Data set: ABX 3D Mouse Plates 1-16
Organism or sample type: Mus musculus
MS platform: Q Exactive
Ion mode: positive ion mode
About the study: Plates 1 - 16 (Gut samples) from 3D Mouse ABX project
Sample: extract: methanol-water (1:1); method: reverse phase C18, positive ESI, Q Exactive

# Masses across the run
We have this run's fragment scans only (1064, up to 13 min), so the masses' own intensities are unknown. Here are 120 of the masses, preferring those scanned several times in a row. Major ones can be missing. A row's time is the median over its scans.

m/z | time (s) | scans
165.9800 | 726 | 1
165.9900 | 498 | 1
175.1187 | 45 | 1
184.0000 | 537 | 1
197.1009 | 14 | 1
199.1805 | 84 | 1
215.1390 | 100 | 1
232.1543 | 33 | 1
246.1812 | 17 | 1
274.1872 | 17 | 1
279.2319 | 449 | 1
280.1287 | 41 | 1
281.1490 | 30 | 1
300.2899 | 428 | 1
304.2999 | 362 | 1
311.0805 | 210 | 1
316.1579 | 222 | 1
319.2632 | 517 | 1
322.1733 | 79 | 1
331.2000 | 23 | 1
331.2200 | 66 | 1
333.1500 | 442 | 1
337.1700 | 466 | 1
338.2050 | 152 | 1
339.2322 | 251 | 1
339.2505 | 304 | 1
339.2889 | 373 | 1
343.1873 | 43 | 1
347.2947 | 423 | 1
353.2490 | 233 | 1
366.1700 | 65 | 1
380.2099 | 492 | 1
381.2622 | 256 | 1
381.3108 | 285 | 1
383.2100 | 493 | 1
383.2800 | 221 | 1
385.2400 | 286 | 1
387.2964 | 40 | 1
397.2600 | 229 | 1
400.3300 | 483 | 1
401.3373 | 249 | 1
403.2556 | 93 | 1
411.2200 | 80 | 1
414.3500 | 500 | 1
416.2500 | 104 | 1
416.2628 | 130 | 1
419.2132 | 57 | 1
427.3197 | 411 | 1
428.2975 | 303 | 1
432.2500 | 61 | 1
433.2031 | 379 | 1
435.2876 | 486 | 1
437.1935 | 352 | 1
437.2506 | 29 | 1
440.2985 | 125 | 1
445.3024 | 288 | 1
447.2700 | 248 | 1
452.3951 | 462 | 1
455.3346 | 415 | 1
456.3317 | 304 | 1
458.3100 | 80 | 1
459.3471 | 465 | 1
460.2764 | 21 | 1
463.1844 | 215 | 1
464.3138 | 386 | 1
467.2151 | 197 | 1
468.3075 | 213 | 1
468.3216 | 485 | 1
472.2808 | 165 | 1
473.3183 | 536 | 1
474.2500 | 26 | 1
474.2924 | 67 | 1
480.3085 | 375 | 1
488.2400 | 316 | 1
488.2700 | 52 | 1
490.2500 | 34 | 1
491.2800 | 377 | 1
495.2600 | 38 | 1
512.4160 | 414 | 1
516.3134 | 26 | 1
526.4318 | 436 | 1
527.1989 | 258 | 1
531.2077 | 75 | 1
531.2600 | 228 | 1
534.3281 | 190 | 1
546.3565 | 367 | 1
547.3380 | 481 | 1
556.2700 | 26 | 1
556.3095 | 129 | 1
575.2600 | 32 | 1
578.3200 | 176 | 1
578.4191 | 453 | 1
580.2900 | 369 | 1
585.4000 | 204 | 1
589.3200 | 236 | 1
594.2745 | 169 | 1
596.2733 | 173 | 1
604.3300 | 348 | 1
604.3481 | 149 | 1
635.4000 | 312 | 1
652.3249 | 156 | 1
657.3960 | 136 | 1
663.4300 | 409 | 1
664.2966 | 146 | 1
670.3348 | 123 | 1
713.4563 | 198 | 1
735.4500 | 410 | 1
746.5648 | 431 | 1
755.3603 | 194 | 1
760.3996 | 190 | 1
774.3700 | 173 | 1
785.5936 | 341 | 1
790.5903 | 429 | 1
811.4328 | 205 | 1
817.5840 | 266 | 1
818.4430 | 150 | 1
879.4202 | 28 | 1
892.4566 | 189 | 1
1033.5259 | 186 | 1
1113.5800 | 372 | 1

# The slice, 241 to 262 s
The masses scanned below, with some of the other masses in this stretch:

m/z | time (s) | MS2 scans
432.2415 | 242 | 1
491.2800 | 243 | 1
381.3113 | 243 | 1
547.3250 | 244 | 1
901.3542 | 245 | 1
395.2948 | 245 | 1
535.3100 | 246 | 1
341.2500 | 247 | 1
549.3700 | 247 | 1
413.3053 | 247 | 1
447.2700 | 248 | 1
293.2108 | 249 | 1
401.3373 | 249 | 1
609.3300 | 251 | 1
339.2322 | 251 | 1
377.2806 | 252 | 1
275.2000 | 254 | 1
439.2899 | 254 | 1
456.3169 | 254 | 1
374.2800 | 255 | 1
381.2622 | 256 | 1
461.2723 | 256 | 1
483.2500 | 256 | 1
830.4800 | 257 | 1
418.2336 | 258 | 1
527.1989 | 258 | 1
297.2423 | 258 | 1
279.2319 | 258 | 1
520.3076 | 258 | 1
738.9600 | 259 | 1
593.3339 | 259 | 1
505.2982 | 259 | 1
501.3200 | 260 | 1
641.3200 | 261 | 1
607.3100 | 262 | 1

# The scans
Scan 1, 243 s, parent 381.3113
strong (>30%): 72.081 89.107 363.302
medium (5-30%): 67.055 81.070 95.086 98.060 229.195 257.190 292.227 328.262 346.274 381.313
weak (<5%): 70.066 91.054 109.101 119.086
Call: C22H41N2O3+; most likely C22H40N2O3 as [M+H]+. No structure assigned.
Chance of each structure for C22H40N2O3 [M+H]+: CCCCCC(O)C=CC1CCC(=O)C1CCCCC(=O)NCCCCN (in silico) (11%); other (89%)

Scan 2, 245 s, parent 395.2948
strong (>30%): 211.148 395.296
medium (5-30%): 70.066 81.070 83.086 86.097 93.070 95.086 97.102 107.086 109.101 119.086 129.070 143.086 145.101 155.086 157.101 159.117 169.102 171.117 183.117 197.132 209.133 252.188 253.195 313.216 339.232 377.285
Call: Precursor ion composition C27H39O2+; no structure assigned.

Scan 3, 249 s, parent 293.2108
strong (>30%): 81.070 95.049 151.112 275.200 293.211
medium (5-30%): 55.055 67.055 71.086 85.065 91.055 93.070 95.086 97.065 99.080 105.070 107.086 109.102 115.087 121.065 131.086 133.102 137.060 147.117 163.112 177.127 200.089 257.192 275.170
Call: Composition C18H29O3+; not identified further.

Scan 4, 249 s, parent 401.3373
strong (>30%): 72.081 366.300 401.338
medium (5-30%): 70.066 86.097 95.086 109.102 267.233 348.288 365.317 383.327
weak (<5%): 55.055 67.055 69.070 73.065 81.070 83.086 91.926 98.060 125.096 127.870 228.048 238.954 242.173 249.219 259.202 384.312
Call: C22H45N2O4+; most likely C22H44N2O4 as [M+H]+. No structure assigned.

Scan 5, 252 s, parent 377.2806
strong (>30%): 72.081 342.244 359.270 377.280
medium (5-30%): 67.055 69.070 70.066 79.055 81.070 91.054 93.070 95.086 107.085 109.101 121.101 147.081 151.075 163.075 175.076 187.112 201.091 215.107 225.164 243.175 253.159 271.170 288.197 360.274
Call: C22H37N2O3+; most likely C22H36N2O3 as [M+H]+. No structure assigned.

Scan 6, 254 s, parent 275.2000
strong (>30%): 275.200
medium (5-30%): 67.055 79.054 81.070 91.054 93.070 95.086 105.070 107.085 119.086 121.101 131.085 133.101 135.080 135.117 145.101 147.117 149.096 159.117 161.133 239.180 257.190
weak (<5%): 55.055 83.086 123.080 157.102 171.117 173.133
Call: Composition C18H27O2+; not identified further. Likely class: Fatty Acyls.

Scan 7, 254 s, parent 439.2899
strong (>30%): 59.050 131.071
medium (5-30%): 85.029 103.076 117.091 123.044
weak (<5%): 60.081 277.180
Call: C21H43O9+; most likely C21H42O9 as [M+H]+. No structure assigned.
Chance of each structure for C21H42O9 [M+H]+: CC(O)COC(C)COC(C)COC(C)COC(C)COC(C)COC(C)C(=O)O (in silico) (17%); CC(O)COC(C)COC(C)COC(C)COC(C)COC(C)COCCC(=O)O (8%); other (75%)

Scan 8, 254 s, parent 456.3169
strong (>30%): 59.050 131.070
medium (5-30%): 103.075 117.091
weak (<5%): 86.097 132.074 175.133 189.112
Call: Elutes with scan 7, and together they fit one molecule, C21H42O9, as [M+H]+ there and [M+NH4]+ here. So this ion is probably C21H46NO9+.
Chance of each structure for C21H42O9 [M+NH4]+: CC(O)COC(C)COC(C)COC(C)COC(C)COC(C)COC(C)C(=O)O (in silico) (15%); CC(O)COC(C)COC(C)COC(C)COC(C)COC(C)COCCC(=O)O (5%); other (80%)

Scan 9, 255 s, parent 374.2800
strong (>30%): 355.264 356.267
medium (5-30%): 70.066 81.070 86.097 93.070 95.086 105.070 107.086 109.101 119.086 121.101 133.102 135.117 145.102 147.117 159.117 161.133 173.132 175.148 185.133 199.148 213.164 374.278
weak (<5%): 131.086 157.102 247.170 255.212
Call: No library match. No formula scored well. Small ions: 159.117 C12H15+, 147.117 C11H15+, 145.102 C11H13+, 107.086 C8H11+, 81.070 C6H9+.

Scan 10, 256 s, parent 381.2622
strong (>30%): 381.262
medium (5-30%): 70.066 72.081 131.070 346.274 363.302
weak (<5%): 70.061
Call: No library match. No formula scored well. Small ions: 72.081 C4H10N+, 70.066 C4H8N+.

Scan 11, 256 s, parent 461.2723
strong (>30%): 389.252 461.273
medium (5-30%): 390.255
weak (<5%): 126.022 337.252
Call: Comes out with scan 7, and the two masses fit one molecule, C21H42O9, as [M+H]+ there and [M+Na]+ here. So this ion is probably C21H42NaO9+.
Chance of each structure for C21H42O9 [M+Na]+: CCCCCCOCCOCCOCCOCCOCCOCCOCCC(=O)O (35%); CC(O)COC(C)COC(C)COC(C)COC(C)COC(C)COCCC(=O)O (15%); other (50%)

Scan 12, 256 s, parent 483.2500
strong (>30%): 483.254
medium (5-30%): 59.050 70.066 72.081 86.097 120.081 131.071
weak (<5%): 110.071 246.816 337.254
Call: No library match. Tentative formulas, best first: C27H35N2O6+ 0.24. Small ions: 131.071 C6H11O3+, 120.081 C8H10N+, 86.097 C5H12N+, 70.066 C4H8N+, 59.050 C3H7O+.

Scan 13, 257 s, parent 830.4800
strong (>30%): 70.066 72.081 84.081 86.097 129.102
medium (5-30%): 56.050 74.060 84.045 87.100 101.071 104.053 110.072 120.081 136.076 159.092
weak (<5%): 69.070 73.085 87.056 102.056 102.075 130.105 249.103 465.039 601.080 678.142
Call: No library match. No formula scored well. Small ions: 129.102 C6H13N2O+, 86.097 C5H12N+, 84.081 C5H10N+, 72.081 C4H10N+, 70.066 C4H8N+.

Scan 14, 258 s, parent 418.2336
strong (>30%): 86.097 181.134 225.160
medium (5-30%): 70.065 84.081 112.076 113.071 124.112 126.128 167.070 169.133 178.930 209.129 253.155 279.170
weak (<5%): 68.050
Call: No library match. Tentative formulas, best first: C22H32N3O5+ 0.78. Top candidate: [M+H]+ of C22H31N3O5. Small ions: 126.128 C8H16N+, 124.112 C8H14N+, 113.071 C5H9N2O+, 86.097 C5H12N+, 70.065 C4H8N+.

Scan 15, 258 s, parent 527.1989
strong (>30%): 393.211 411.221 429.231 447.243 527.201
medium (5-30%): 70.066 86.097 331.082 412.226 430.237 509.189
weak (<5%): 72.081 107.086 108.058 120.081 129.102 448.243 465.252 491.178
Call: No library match. Tentative formulas, best first: C23H35N4O6S2+ 0.22. Precursor loses H2O to 509.189, SO3 to 447.243. Small ions: 86.097 C5H12N+, 70.066 C4H8N+.

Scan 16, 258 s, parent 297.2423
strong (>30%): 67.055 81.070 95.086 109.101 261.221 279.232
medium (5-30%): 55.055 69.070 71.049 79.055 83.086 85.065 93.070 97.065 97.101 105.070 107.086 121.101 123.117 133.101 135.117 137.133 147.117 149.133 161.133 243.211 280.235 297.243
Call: A weak lead: FA 18:1;O2, C18H34O4, [M+H-H2O]+.

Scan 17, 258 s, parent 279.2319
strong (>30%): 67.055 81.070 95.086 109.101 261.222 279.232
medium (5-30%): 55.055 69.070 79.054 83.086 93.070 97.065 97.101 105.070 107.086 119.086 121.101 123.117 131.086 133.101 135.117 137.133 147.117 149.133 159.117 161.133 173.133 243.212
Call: Comes out with scan 16, and together they fit one molecule, C18H34O4, as [M+H-H2O]+ there and [M+H-2H2O]+ here. The ion is then C18H31O2+.

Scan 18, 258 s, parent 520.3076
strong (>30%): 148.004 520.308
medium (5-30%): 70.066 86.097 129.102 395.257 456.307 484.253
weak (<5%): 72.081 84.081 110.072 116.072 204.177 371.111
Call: C27H47NNaO5S+; most likely C27H47NO5S as [M+Na]+. No structure assigned.
Chance of each structure for C27H47NO5S [M+Na]+: CC1CCC2(C)C(C1)CC(O)C1C2CCC2(C)C(C(C)CCC(=O)NCCS(=O)(=O)O)CCC12 (8%); CC(CCC(=O)NCCS(=O)(=O)O)C1CCC2C1(C)CCC1C3(C)CCCCC3CC(O)C12C (7%); COC1CCC2(C)C(CCC3C2CCC2(C)C(C(C)CCC(=O)NCCS(=O)(=O)O)CCC32)C1 (in silico) (7%); CC(CCCC(=O)NCCS(=O)(=O)O)C1CCC2C3CCC4CC(O)CCC4(C)C3CCC12C (in silico) (4%); CC(CC(C)C1CCC2C3CCC4CC(O)CCC4(C)C3CCC12C)C(=O)NCCS(=O)(=O)O (4%); other (70%)

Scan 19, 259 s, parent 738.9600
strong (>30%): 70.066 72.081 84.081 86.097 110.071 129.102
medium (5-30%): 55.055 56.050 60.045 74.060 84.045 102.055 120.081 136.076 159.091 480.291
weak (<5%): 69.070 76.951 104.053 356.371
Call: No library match. No formula scored well. Small ions: 110.071 C5H8N3+, 86.097 C5H12N+, 84.081 C5H10N+, 72.081 C4H10N+, 70.066 C4H8N+.

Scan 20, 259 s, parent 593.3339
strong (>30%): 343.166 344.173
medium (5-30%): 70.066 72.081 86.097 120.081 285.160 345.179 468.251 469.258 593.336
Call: C33H45N4O6+; most likely C33H44N4O6 as [M+H]+. No structure assigned.
Chance of each structure for C33H44N4O6 [M+H]+: CCC1=C(C)C(Cc2[nH]c(C=C3N=C(CC4NC(=O)C(C)C4CC)C(C)=C3CCC(=O)O)c(CCC(=O)O)c2C)NC1=O (in silico) (16%); other (84%)

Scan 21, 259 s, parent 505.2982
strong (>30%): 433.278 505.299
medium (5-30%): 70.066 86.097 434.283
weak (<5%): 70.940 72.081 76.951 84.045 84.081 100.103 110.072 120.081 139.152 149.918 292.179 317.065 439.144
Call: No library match. No formula scored well. Small ions: 120.081 C8H10N+, 86.097 C5H12N+, 70.066 C4H8N+.

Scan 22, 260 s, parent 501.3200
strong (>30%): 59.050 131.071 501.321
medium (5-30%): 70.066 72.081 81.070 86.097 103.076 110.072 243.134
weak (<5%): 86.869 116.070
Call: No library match. No formula scored well. Small ions: 131.071 C6H11O3+, 103.076 C5H11O2+, 86.097 C5H12N+, 70.066 C4H8N+, 59.050 C3H7O+.

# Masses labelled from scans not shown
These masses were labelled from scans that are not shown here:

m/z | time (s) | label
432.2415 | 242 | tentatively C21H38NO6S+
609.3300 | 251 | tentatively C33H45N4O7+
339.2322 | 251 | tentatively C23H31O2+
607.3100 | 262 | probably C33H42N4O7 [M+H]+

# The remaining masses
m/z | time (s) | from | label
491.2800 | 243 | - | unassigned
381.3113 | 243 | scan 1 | probably C22H40N2O3 [M+H]+
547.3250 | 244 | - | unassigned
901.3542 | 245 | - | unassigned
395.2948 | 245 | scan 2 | C27H39O2+
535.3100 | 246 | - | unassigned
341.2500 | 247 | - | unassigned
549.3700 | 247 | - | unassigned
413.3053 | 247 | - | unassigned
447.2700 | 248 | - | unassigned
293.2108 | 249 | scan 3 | C18H29O3+
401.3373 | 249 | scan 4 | probably C22H44N2O4 [M+H]+
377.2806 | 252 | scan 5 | probably C22H36N2O3 [M+H]+
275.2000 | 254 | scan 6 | C18H27O2+
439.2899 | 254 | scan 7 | probably C21H42O9 [M+H]+
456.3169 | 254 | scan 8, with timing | probably [M+NH4]+ of the molecule that gives 439.2899 (C21H42O9)
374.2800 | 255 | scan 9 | unassigned
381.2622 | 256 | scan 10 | unassigned
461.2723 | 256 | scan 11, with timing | probably [M+Na]+ of the molecule that gives 439.2899 (C21H42O9)
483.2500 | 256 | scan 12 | unassigned
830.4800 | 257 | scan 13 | unassigned
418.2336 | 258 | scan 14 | unassigned
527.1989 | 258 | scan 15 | unassigned
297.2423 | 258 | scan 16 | tentatively FA 18:1;O2, C18H34O4 [M+H-H2O]+
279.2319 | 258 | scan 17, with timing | probably [M+H-2H2O]+ of the molecule that gives 297.2423 (tentatively FA 18:1;O2)
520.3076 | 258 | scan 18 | probably C27H47NO5S [M+Na]+
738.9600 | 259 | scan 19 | unassigned
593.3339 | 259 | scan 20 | probably C33H44N4O6 [M+H]+
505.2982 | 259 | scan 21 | unassigned
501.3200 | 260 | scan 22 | unassigned
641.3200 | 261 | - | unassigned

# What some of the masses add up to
- At 254 s, 3 masses probably come from one molecule, C21H42O9: 439.2899 [M+H]+, 461.2723 [M+Na]+ and 456.3169 [M+NH4]+.
- At 258 s, 2 masses probably come from one molecule, tentatively FA 18:1;O2 (C18H34O4): 297.2423 [M+H-H2O]+ and 279.2319 [M+H-2H2O]+.